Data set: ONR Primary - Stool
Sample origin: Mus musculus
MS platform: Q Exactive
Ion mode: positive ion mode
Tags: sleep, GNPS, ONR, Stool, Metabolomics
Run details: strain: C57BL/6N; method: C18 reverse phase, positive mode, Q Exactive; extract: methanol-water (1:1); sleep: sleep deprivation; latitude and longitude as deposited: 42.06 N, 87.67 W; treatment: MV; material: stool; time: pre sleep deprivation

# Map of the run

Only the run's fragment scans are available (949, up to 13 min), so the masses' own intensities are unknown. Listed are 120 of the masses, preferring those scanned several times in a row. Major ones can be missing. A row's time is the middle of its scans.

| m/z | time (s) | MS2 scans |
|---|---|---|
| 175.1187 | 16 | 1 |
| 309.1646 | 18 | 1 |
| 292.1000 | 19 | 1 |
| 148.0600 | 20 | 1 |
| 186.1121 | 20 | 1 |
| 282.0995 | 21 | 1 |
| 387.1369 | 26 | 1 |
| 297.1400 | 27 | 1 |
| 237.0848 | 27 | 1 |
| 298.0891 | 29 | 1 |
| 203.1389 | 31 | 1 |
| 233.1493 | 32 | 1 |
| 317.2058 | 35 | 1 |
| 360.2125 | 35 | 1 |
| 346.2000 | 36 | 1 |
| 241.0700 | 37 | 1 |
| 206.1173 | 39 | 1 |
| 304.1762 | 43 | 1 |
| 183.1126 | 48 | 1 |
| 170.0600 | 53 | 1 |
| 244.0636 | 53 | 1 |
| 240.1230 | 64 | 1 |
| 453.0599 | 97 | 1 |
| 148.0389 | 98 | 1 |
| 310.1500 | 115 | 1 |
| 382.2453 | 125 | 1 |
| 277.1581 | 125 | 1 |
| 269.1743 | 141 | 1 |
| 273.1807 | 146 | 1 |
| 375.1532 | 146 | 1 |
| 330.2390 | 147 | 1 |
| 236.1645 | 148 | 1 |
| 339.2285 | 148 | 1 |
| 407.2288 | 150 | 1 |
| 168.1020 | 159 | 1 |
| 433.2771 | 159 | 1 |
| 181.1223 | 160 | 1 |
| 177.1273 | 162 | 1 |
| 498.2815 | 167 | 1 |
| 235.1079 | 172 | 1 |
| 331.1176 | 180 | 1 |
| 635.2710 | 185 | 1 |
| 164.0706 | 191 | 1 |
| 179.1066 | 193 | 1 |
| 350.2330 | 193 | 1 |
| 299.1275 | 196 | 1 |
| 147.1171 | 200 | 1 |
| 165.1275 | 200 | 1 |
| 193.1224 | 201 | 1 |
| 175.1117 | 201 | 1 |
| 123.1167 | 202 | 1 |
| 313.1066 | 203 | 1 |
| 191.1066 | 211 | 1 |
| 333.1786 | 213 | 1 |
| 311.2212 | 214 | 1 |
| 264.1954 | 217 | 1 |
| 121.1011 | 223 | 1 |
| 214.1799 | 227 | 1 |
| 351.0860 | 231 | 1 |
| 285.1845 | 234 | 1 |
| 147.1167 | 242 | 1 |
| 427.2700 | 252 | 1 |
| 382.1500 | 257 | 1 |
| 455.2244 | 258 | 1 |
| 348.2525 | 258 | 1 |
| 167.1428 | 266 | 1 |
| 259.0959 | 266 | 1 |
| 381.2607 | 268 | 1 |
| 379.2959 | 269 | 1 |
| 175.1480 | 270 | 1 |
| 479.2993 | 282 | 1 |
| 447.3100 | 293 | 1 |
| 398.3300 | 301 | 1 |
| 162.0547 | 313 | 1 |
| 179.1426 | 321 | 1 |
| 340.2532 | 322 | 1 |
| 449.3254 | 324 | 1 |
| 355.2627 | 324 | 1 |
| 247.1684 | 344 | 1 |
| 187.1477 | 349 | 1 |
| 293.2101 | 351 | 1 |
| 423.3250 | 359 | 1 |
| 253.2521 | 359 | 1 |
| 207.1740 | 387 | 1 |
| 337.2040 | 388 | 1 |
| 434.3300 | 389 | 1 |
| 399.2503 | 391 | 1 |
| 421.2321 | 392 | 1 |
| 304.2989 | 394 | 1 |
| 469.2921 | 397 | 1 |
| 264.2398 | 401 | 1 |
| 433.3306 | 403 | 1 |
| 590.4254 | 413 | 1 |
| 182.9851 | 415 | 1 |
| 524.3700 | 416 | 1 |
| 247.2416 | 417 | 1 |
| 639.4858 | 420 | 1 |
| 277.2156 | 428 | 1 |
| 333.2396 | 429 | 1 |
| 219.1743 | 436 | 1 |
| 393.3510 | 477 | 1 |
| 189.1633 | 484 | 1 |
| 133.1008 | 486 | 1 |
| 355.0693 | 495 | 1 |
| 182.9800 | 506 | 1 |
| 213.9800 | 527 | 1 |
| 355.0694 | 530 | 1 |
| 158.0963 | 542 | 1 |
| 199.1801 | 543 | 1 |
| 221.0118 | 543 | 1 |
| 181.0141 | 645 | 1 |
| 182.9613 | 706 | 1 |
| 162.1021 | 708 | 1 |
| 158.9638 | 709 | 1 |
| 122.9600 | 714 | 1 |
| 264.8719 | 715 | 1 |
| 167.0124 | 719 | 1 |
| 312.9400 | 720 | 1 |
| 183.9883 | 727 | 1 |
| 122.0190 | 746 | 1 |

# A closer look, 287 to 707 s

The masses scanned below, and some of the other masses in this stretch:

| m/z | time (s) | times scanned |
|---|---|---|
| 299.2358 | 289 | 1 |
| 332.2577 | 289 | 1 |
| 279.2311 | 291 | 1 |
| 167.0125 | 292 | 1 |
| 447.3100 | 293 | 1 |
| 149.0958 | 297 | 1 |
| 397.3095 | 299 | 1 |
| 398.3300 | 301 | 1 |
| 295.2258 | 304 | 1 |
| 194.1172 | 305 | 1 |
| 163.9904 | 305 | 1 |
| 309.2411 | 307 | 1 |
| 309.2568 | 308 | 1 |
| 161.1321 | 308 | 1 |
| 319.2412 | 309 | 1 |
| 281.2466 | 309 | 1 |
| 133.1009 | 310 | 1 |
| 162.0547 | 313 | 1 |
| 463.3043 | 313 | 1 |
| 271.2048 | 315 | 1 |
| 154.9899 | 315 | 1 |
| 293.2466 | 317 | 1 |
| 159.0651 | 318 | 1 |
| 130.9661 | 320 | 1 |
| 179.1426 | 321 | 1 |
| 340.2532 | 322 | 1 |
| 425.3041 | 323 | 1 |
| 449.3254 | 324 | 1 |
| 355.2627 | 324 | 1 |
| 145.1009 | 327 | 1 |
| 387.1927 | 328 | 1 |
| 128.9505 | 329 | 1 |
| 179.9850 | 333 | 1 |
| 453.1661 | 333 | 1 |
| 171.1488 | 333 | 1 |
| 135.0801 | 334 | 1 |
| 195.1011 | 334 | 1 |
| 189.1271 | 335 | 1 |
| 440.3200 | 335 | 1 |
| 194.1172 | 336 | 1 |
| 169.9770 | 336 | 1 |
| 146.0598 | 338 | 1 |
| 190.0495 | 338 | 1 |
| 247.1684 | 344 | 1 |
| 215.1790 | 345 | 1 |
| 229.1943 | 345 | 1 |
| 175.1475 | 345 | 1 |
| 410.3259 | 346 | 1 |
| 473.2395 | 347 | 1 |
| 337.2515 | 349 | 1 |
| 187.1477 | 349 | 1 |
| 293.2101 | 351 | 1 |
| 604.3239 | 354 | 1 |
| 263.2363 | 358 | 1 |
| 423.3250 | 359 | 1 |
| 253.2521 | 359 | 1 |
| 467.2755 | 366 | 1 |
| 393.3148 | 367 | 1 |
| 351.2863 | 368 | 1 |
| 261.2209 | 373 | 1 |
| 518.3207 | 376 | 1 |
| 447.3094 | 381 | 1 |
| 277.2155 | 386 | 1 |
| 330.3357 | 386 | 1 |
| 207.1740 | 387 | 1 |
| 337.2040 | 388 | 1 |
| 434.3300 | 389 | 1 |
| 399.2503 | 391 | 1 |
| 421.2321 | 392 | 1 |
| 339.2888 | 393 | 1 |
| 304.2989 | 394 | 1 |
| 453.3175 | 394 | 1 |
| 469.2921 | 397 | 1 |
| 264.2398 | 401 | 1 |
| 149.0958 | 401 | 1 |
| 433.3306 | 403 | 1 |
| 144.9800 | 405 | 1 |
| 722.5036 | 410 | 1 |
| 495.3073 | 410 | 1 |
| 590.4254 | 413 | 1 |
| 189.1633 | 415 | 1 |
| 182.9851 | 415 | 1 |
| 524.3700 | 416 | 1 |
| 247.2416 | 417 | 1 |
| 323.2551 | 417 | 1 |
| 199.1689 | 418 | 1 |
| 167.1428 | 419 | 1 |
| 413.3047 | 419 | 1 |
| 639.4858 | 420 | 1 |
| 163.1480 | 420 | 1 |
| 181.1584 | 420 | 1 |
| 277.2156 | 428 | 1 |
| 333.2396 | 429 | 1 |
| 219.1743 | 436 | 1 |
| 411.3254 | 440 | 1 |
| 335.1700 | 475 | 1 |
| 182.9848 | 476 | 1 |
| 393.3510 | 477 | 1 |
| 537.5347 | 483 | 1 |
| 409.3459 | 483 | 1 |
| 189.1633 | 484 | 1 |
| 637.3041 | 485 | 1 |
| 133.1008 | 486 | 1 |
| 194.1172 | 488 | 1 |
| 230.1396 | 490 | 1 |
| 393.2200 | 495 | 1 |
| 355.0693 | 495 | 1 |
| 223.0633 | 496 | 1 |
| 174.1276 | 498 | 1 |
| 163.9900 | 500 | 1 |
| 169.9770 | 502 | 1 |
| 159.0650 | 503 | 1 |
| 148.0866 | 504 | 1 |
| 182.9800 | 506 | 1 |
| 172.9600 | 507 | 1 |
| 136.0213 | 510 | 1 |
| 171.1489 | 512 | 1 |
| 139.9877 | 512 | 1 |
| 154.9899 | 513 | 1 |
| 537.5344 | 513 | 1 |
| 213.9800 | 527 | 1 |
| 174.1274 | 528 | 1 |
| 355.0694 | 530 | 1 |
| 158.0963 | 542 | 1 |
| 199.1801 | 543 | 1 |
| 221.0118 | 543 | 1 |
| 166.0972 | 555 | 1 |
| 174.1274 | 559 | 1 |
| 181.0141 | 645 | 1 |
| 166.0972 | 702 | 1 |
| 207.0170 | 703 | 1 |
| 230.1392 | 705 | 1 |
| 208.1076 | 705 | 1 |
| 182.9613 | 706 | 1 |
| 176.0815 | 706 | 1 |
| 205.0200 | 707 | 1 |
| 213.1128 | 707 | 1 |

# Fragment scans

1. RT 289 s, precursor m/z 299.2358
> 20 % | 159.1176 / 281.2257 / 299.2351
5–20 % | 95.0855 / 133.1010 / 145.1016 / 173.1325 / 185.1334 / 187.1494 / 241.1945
Fragment formulas: 281.2257 C21H29+, 173.1325 C13H17+, 159.1176 C12H15+, 145.1016 C11H13+. Ion formula C21H31O+; adduct and structure open.
Chance of each structure: 45% 5beta-pregnan-3,20-dione, CC(=O)C1CCC2C3CCC4CC(=O)CCC4(C)C3CCC12C as [M+H-H2O]+; 11% CC(=O)C1CCC2C3C=CC4=CCCCC4(C)C3CCC12C as [M+H]+; 44% something else

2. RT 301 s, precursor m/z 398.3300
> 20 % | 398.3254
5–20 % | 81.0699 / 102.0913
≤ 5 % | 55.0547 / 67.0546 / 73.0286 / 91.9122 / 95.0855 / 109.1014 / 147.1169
Fragments with one fitting formula: 109.1014 C8H13+, 102.0913 C5H12NO+, 95.0855 C7H11+, 81.0699 C6H9+, 73.0286 C3H5O2+. Formula: undetermined. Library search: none.

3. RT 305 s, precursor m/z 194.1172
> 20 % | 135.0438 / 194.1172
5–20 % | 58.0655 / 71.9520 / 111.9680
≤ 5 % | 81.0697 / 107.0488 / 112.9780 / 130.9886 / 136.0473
Precursor loses C3H9N to 135.0438. Assigned ions: 135.0438 C8H7O2+, 58.0655 C3H8N+. Tentatively (4-carboxyphenyl)methyl-trimethylazanium, C[N+](C)(C)Cc1ccc(C(=O)O)cc1 or a related isomer (C11H16NO2, [M]+).
Chance of each structure for C11H16NO2 [M]+: 49% (4-carboxyphenyl)methyl-trimethylazanium, C[N+](C)(C)Cc1ccc(C(=O)O)cc1; 6% (3-carboxyphenyl)methyl-trimethylazanium, C[N+](C)(C)Cc1cccc(C(=O)O)c1; 45% something else

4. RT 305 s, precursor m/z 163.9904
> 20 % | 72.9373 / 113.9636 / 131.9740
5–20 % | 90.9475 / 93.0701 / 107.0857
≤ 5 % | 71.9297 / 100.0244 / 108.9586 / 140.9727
Reads as inorganic or metal-containing ion.

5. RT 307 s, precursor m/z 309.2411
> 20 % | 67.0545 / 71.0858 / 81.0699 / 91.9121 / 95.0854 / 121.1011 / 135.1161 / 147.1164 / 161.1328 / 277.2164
Peaks explained: 277.2164 C18H29O2+, 161.1328 C12H17+, 95.0854 C7H11+, 81.0699 C6H9+. Tentative composition C19H33O3+.
Chance of each structure for C19H32O3 [M+H]+: 4% CC12CCC3C(CCC4CC(O)CCC43C)C1CCC(O)O2; 3% CC12CCC(O)CC1CCC1C2CCC2(C)C(O)CC(O)C12; 3% CC12CCC(O)CC1CCC1C2CCC2(C)C(O)CCC12O; 90% something else

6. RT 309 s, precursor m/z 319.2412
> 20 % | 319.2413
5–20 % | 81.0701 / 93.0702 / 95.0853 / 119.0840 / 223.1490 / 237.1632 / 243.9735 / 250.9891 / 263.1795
Precursor loses C4H8 to 263.1795. Tentative composition C24H31+. Another ion of the same compound would help confirm this.

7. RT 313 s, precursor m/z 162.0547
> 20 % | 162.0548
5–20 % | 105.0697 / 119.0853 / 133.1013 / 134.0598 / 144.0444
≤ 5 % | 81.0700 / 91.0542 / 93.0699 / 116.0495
Precursor loses H2O to 144.0444, CO to 134.0598, CH2O2 to 116.0495. Fragments: 144.0444 C9H6NO+, 134.0598 C8H8NO+, 91.0542 C7H7+. Ion C9H8NO2+, likely [M+H]+ of C9H7NO2; structure open.

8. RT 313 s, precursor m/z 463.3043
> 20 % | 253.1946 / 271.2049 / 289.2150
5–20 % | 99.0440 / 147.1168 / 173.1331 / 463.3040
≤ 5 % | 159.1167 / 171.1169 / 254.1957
Assigned product ions: 289.2150 C19H29O2+, 271.2049 C19H27O+, 253.1946 C19H25+, 147.1168 C11H15+. Ion C27H43O6+, likely [M+H]+ of C27H42O6; structure open.

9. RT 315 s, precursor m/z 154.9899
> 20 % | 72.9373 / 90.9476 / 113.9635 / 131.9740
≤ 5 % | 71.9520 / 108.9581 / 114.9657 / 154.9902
Reads as inorganic or metal-containing ion.

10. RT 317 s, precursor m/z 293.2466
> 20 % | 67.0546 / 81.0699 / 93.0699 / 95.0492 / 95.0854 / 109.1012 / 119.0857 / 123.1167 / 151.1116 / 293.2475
Fragment formulas: 95.0854 C7H11+, 81.0699 C6H9+. Tentatively the lipid FA 18:3 methyl ester (C19H32O2, [M+H]+).

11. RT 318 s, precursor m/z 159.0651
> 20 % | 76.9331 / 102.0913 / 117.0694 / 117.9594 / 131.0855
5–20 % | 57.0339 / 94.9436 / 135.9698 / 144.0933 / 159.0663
Reads as inorganic or metal-containing ion. This scan alone may not settle the call.

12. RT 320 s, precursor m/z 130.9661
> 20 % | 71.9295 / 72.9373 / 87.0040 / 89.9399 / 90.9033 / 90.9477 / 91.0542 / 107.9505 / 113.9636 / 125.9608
Reads as inorganic or metal-containing ion.

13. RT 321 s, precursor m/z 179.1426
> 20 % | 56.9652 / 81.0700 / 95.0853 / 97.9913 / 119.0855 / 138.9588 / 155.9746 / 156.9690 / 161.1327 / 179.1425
Precursor loses H2O to 161.1327. Fragment formulas: 161.1327 C12H17+, 81.0700 C6H9+. Ion C12H19O+, likely [M+H]+ of C12H18O; structure open.

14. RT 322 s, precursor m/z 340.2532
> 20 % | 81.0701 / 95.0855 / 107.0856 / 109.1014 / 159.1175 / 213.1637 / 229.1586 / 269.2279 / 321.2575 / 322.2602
Fragments with one fitting formula: 109.1014 C8H13+, 107.0856 C8H11+, 95.0855 C7H11+, 81.0701 C6H9+. Formula: undetermined. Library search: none.

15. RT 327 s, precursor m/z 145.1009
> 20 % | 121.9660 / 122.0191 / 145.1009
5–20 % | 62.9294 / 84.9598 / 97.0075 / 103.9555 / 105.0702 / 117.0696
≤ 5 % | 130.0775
Tentative composition C11H13+. May be an in-source fragment. Much of the strong signal is not assigned to this ion.

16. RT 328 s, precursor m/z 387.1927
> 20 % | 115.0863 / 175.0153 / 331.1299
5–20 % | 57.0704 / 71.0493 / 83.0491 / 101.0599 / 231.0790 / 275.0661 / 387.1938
Precursor loses C4H8 to 331.1299. Fragments: 331.1299 C17H19N2O5+, 275.0661 C13H11N2O5+, 115.0863 C5H11N2O+. Tentative composition C21H27N2O5+.

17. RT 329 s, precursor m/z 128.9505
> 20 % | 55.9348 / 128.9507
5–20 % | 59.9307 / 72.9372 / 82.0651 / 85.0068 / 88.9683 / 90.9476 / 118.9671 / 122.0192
Reads as inorganic or metal-containing ion.

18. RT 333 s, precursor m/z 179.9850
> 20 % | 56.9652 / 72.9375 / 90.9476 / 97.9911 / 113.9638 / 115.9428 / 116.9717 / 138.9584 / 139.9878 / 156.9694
Likely iron adduct ion: FeC5H6N3O+.

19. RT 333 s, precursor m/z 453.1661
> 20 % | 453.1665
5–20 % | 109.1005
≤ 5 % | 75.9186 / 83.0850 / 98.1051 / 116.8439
Tentative composition C24H30KO6+. This scan alone may not settle the call.

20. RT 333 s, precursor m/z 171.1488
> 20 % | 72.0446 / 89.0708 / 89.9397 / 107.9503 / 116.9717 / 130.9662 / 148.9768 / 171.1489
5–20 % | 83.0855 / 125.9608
Assigned ions: 89.0708 C3H9N2O+, 83.0855 C6H11+, 72.0446 C3H6NO+. Tentative composition C9H19N2O+.

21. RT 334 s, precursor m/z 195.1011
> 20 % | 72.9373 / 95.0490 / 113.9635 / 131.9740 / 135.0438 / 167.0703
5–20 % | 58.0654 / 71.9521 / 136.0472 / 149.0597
Precursor loses C2H4 to 167.0703. Ion C11H15O3+, likely [M+H]+ of C11H14O3; structure open. Much of the strong signal is not assigned to this ion.

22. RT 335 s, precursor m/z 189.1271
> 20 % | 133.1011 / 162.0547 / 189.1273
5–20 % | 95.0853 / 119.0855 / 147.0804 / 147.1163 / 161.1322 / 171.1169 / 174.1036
Precursor loses H2O to 171.1169, CO to 161.1322, C2H2O to 147.1163, C3H6 to 147.0804. Assigned product ions: 171.1169 C13H15+, 161.1322 C12H17+, 147.1163 C11H15+, 147.0804 C10H11O+, 133.1011 C10H13+, 119.0855 C9H11+. Ion formula C13H17O+; adduct and structure open.

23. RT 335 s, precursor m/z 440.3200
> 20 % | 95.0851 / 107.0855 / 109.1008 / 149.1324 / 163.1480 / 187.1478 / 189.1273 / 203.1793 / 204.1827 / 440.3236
Fragments with one fitting formula: 163.1480 C12H19+, 149.1324 C11H17+, 109.1008 C8H13+, 107.0855 C8H11+, 95.0851 C7H11+. Tentative formulas, best first: C21H46NO8+ 0.25; C25H46NO3S+ 0.20. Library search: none.

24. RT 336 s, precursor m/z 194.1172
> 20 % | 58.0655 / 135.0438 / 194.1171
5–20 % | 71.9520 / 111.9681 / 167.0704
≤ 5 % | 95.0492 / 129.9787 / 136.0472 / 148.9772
Precursor loses C3H9N to 135.0438. Ion C11H16NO2+, likely [M+H]+ of C11H15NO2; structure open. This scan alone may not settle the call.

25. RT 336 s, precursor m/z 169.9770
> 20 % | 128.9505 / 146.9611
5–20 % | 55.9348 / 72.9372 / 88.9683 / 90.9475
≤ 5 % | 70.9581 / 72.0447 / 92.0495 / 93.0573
Reads as inorganic or metal-containing ion.

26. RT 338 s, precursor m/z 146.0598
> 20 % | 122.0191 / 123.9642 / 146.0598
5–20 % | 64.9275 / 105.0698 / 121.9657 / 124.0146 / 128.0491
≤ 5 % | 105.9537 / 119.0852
Precursor loses H2O to 128.0491. Ion formula C9H8NO+; adduct and structure open.

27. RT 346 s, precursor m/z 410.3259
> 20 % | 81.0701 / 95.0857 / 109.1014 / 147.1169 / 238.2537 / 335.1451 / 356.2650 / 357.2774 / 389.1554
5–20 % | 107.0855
Assigned product ions: 357.2774 C24H37O2+, 238.2537 C16H32N+, 147.1169 C11H15+, 109.1014 C8H13+, 95.0857 C7H11+, 81.0701 C6H9+. Ion formula C24H44NO4+; adduct and structure open. Class: Steroids and steroid derivatives.

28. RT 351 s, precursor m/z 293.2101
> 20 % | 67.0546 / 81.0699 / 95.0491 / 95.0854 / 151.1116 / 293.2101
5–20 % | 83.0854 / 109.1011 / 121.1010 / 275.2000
Fragment formulas: 151.1116 C10H15O+, 95.0854 C7H11+, 81.0699 C6H9+. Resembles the [M+H-H2O]+ spectrum of FA 18:2;O (m/z 279.2319); the precursor differs by +O -H2. That gives C18H29O3+. The formula is firmer than the structure.

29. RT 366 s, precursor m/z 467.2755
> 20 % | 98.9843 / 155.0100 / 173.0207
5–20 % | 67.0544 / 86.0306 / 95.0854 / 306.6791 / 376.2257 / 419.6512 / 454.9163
Fragment formulas: 173.0207 C3H10O6P+, 155.0100 C3H8O5P+, 98.9843 H4O4P+, 95.0854 C7H11+, 67.0544 C5H7+. Ion C22H44O8P+, likely [M+H]+ of C22H43O8P; structure open.

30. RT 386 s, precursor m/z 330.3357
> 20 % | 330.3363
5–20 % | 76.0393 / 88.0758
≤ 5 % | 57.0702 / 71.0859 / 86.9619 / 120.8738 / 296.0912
Peaks explained: 71.0859 C5H11+, 57.0702 C4H9+. Ion formula C20H44NO2+; adduct and structure open.

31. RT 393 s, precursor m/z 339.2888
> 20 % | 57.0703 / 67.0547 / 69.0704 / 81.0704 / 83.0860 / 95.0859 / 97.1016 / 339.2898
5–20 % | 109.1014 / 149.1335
Peaks explained: 95.0859 C7H11+, 83.0860 C6H11+, 81.0704 C6H9+, 69.0704 C5H9+. Ion formula C21H39O3+; adduct and structure open.

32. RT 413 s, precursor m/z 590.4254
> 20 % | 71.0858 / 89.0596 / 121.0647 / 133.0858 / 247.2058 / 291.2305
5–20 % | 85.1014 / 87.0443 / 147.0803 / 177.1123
Fragments: 291.2305 C19H31O2+, 121.0647 C8H9O+, 71.0858 C5H11+. Ion C31H60NO9+, likely [M+NH4]+ of C31H56O9; structure open. Class: Phenol ethers.
Chance of each structure for C31H56O9 [M+NH4]+: 42% CCCCCCCCCc1ccc(OCCOCCOCCOCCOCCOCCOCCOCCO)cc1; 7% CCCCCCC(C)(C)c1ccc(OCCOCCOCCOCCOCCOCCOCCOCCO)cc1; 3% CCC(C)CCC(CC)c1ccc(OCCOCCOCCOCCOCCOCCOCCOCCO)cc1; 48% something else

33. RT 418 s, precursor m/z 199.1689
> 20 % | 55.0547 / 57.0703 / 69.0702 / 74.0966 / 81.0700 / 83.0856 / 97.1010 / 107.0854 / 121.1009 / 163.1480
Fragments: 97.1010 C7H13+, 83.0856 C6H11+, 69.0702 C5H9+, 55.0547 C4H7+. Ion formula C12H23O2+; adduct and structure open.

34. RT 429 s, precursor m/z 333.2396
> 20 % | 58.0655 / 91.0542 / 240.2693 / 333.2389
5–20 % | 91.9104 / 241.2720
Ion formula C19H34NaO3+; adduct and structure open. Another ion of the same compound would help confirm this.

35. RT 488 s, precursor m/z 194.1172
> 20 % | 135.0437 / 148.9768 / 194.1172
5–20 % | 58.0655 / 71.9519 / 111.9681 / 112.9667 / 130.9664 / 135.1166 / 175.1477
Precursor loses C3H9N to 135.0437. [M]+ of C11H16NO2; best candidate, uncertain: (4-carboxyphenyl)methyl-trimethylazanium, C[N+](C)(C)Cc1ccc(C(=O)O)cc1.

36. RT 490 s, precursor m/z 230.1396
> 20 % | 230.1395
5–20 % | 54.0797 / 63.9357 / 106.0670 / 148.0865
Ion formula C12H16N5+; adduct and structure open. This scan alone may not settle the call.

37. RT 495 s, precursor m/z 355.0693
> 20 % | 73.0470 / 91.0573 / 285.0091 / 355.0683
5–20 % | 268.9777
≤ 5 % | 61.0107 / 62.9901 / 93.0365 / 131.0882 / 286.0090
Reads as siloxane background ion.

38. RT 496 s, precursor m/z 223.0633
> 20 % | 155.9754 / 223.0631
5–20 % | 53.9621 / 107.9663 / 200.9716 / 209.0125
Reads as inorganic or metal-containing ion. This scan alone may not settle the call.

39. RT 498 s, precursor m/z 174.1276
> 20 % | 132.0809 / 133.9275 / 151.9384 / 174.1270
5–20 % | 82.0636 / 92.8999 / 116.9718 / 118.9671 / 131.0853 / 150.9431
Precursor loses C3H6 to 132.0809. Tentative composition C12H16N+. This scan alone may not settle the call.

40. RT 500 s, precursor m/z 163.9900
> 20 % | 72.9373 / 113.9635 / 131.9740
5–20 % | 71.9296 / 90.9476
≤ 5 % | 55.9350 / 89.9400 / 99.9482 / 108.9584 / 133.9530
Reads as inorganic or metal-containing ion.

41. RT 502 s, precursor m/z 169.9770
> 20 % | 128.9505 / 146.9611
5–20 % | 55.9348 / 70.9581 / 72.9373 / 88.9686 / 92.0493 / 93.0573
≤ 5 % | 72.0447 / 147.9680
Reads as inorganic or metal-containing ion.

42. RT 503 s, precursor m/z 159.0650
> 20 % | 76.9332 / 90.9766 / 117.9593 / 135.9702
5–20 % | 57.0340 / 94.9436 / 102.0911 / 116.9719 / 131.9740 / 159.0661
Reads as inorganic or metal-containing ion.

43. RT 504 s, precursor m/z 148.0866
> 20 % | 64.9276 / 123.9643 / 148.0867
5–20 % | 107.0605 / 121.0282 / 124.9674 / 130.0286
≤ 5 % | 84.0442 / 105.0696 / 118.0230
Tentative composition C8H10N3+. This scan alone may not settle the call. Much of the strong signal is not assigned to this ion.

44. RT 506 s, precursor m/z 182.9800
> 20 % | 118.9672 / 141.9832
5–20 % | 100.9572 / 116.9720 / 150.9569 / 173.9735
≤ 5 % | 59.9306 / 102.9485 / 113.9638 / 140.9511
Reads as inorganic or metal-containing ion.

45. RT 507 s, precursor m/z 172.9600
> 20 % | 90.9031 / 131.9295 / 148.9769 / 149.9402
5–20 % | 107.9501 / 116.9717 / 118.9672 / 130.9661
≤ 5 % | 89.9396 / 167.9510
Reads as inorganic or metal-containing ion.

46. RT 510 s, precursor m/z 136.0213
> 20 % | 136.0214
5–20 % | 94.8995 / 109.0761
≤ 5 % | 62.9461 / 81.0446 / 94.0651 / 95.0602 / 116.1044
Reads as inorganic or metal-containing ion. This scan alone may not settle the call.

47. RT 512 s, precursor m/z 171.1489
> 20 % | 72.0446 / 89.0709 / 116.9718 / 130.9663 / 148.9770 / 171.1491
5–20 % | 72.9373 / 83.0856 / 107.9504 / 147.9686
Tentative composition C9H19N2O+. The call may need more than this one scan.
Chance of each structure for C9H18N2O [M+H]+: 32% 3-Cyclohexyl-1,1-dimethylurea, CN(C)C(=O)NC1CCCCC1; 68% something else

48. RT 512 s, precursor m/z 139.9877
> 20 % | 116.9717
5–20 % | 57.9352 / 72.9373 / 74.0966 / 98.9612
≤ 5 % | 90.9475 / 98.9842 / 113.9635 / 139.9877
Reads as inorganic or metal-containing ion.

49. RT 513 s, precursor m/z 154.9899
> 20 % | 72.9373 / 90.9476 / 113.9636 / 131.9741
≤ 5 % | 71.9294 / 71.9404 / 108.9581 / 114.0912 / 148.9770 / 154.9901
Reads as inorganic or metal-containing ion.

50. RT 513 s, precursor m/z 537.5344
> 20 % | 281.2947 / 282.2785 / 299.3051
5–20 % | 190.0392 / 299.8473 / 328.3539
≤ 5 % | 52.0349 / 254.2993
Assigned ions: 299.3051 C18H39N2O+, 282.2785 C18H36NO+, 281.2947 C18H37N2+. Likely N-[2-(hexadecanoylamino)ethyl]hexadecanamide, CCCCCCCCCCCCCCCC(=O)NCCNC(=O)CCCCCCCCCCCCCCC or a close isomer (C34H68N2O2, [M+H]+).

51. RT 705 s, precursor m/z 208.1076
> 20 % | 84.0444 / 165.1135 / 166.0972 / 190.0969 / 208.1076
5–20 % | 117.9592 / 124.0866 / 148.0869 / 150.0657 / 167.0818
Peaks explained: 190.0969 C10H12N3O+, 167.0818 C8H11N2O2+, 166.0972 C8H12N3O+, 148.0869 C8H10N3+, 124.0866 C6H10N3+, 84.0444 C4H6NO+. Ion C10H14N3O2+, likely [M+H]+ of C10H13N3O2; structure open.
Chance of each structure for C10H13N3O2 [M+H]+: 15% N-(3-acetamido-5-aminophenyl)acetamide, CC(=O)Nc1cc(N)cc(NC(C)=O)c1; 7% N-(4-acetamido-3-aminophenyl)acetamide, CC(=O)Nc1ccc(NC(C)=O)c(N)c1; 4% N-(5-acetyl-2,6-dimethylpyrimidin-4-yl)acetamide, CC(=O)Nc1nc(C)nc(C)c1C(C)=O; 3% N-(3-acetamido-4-aminophenyl)acetamide, CC(=O)Nc1ccc(N)c(NC(C)=O)c1; 71% something else

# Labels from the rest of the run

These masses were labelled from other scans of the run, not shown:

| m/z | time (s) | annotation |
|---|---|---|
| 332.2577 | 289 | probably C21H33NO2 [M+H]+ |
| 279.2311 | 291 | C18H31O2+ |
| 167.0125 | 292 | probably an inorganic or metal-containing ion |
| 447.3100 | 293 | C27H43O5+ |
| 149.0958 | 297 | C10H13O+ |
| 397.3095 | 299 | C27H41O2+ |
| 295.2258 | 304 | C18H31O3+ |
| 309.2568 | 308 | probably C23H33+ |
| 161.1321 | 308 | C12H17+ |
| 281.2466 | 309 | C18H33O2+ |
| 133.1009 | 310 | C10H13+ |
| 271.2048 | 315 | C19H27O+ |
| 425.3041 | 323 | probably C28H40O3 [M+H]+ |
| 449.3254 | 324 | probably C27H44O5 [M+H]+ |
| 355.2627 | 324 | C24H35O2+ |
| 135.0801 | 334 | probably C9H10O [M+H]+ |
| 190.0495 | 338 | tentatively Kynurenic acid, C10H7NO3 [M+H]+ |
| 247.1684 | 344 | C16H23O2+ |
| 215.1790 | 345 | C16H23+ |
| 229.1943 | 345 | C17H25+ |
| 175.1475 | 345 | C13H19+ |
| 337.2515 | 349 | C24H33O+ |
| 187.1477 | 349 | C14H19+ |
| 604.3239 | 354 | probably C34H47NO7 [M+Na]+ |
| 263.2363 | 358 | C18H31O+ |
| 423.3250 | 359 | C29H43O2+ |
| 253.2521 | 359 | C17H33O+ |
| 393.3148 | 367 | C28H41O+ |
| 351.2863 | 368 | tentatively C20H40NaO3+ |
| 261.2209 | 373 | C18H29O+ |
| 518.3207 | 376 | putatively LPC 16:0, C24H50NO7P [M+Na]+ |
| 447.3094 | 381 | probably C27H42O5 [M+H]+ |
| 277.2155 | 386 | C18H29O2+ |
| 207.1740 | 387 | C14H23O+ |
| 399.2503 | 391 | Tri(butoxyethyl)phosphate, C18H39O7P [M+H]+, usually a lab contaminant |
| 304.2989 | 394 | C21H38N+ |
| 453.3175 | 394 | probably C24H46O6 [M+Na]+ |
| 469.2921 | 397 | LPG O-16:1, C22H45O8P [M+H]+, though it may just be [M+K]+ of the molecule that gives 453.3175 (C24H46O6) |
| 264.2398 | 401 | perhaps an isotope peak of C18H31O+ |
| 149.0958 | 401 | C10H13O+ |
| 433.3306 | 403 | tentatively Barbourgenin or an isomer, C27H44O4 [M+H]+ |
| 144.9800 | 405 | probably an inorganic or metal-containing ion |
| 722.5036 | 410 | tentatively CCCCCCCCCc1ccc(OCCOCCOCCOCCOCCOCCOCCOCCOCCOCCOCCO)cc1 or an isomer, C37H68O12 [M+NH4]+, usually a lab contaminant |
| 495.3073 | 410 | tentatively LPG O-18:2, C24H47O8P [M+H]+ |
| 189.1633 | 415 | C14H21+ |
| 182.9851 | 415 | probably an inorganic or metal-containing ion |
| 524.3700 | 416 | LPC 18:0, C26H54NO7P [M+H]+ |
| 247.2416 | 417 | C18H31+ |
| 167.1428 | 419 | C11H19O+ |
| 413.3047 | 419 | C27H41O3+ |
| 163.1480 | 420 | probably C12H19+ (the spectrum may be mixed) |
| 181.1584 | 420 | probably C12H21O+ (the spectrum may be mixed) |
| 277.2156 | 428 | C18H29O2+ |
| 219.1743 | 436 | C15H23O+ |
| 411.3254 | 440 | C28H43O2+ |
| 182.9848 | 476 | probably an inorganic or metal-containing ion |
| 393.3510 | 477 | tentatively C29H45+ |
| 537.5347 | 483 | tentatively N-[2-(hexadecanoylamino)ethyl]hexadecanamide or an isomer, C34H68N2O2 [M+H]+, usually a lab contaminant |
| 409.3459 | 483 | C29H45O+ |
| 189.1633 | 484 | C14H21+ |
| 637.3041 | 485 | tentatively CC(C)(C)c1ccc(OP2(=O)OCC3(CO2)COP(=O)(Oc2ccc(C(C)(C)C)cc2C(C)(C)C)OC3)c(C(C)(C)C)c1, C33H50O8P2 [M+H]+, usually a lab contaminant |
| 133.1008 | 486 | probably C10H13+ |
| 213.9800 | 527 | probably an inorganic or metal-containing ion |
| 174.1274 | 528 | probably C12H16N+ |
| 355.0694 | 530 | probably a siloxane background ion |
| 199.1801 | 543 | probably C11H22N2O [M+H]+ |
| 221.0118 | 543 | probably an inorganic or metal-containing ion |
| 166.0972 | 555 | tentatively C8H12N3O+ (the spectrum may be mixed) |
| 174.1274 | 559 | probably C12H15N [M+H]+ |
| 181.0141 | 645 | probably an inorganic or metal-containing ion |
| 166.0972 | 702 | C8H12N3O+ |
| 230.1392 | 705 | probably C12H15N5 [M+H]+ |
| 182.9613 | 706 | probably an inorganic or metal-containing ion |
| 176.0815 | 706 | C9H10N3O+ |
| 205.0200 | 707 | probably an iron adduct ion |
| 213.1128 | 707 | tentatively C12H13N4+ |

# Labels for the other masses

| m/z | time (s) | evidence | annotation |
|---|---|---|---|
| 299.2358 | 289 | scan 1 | C21H31O+ |
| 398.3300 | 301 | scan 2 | no label |
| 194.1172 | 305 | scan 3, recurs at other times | tentatively (4-carboxyphenyl)methyl-trimethylazanium or an isomer, C11H16NO2 [M]+, usually a lab contaminant (perhaps background, or a peak's tail) |
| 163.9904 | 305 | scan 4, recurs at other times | probably an inorganic or metal-containing ion (perhaps background, or a peak's tail) |
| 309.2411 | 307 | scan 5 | tentatively C19H33O3+ |
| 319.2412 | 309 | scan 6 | tentatively C24H31+ |
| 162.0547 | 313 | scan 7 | probably C9H7NO2 [M+H]+ |
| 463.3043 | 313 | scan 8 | probably C27H42O6 [M+H]+ |
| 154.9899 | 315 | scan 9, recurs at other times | probably an inorganic or metal-containing ion (perhaps background, or a peak's tail) |
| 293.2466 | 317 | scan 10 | tentatively FA 18:3 methyl ester, C19H32O2 [M+H]+ |
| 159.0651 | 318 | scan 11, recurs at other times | probably an inorganic or metal-containing ion (perhaps background, or a peak's tail) |
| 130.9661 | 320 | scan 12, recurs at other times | probably an inorganic or metal-containing ion (perhaps background, or a peak's tail) |
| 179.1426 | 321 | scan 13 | probably C12H18O [M+H]+ |
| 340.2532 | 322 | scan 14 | no label |
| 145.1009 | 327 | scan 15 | tentatively C11H13+ (the spectrum may be mixed) |
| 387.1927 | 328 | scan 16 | tentatively C21H27N2O5+ |
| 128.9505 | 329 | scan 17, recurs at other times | probably an inorganic or metal-containing ion (perhaps background, or a peak's tail) |
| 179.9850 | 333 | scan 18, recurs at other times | probably an iron adduct ion (perhaps background, or a peak's tail) |
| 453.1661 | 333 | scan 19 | tentatively C24H30KO6+ |
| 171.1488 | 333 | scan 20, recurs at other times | tentatively C9H19N2O+ (perhaps background, or a peak's tail) |
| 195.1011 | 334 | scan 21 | probably C11H14O3 [M+H]+ (the spectrum may be mixed) |
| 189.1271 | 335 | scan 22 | C13H17O+ |
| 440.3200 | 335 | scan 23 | no label |
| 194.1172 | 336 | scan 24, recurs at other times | probably C11H15NO2 [M+H]+ (perhaps background, or a peak's tail) |
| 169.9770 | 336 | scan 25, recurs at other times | probably an inorganic or metal-containing ion (perhaps background, or a peak's tail) |
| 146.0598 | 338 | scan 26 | probably C9H8NO+ |
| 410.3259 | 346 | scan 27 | C24H44NO4+ |
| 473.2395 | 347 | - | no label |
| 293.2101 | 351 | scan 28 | C18H29O3+ |
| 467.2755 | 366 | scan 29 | probably C22H43O8P [M+H]+ |
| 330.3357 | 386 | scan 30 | C20H44NO2+ |
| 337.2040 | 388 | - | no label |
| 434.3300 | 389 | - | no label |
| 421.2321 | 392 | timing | probably [M+Na]+ of the molecule that gives 399.2503 (Tri(butoxyethyl)phosphate), usually a lab contaminant |
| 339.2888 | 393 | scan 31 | C21H39O3+ |
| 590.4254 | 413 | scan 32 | probably C31H56O9 [M+NH4]+ |
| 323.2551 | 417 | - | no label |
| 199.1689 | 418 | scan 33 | C12H23O2+ |
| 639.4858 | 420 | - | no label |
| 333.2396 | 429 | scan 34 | probably C19H34NaO3+ |
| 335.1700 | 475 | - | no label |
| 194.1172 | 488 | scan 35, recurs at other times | tentatively (4-carboxyphenyl)methyl-trimethylazanium, C11H16NO2 [M]+, usually a lab contaminant (perhaps background, or a peak's tail) |
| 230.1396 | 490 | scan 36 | probably C12H16N5+ |
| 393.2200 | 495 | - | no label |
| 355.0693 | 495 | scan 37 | probably a siloxane background ion |
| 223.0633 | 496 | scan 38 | probably an inorganic or metal-containing ion |
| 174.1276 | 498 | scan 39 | tentatively C12H16N+ |
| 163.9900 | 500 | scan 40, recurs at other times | probably an inorganic or metal-containing ion (perhaps background, or a peak's tail) |
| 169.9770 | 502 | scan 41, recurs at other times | probably an inorganic or metal-containing ion (perhaps background, or a peak's tail) |
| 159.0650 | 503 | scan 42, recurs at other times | probably an inorganic or metal-containing ion (perhaps background, or a peak's tail) |
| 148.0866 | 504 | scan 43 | tentatively C8H10N3+ (the spectrum may be mixed) |
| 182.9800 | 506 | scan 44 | probably an inorganic or metal-containing ion |
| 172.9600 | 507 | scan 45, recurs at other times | probably an inorganic or metal-containing ion (perhaps background, or a peak's tail) |
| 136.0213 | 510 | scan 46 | probably an inorganic or metal-containing ion |
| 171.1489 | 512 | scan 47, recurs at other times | tentatively C9H19N2O+ (perhaps background, or a peak's tail) |
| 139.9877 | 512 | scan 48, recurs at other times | probably an inorganic or metal-containing ion (perhaps background, or a peak's tail) |
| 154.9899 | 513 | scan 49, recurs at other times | probably an inorganic or metal-containing ion (perhaps background, or a peak's tail) |
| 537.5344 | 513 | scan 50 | likely N-[2-(hexadecanoylamino)ethyl]hexadecanamide or an isomer, C34H68N2O2 [M+H]+, usually a lab contaminant |
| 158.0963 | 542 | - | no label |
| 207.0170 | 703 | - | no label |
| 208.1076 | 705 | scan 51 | probably C10H13N3O2 [M+H]+ |

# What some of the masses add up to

- At 391 s, 2 masses probably come from one molecule, Tri(butoxyethyl)phosphate (C18H39O7P), usually a lab contaminant: 399.2503 [M+H]+ and 421.2321 [M+Na]+.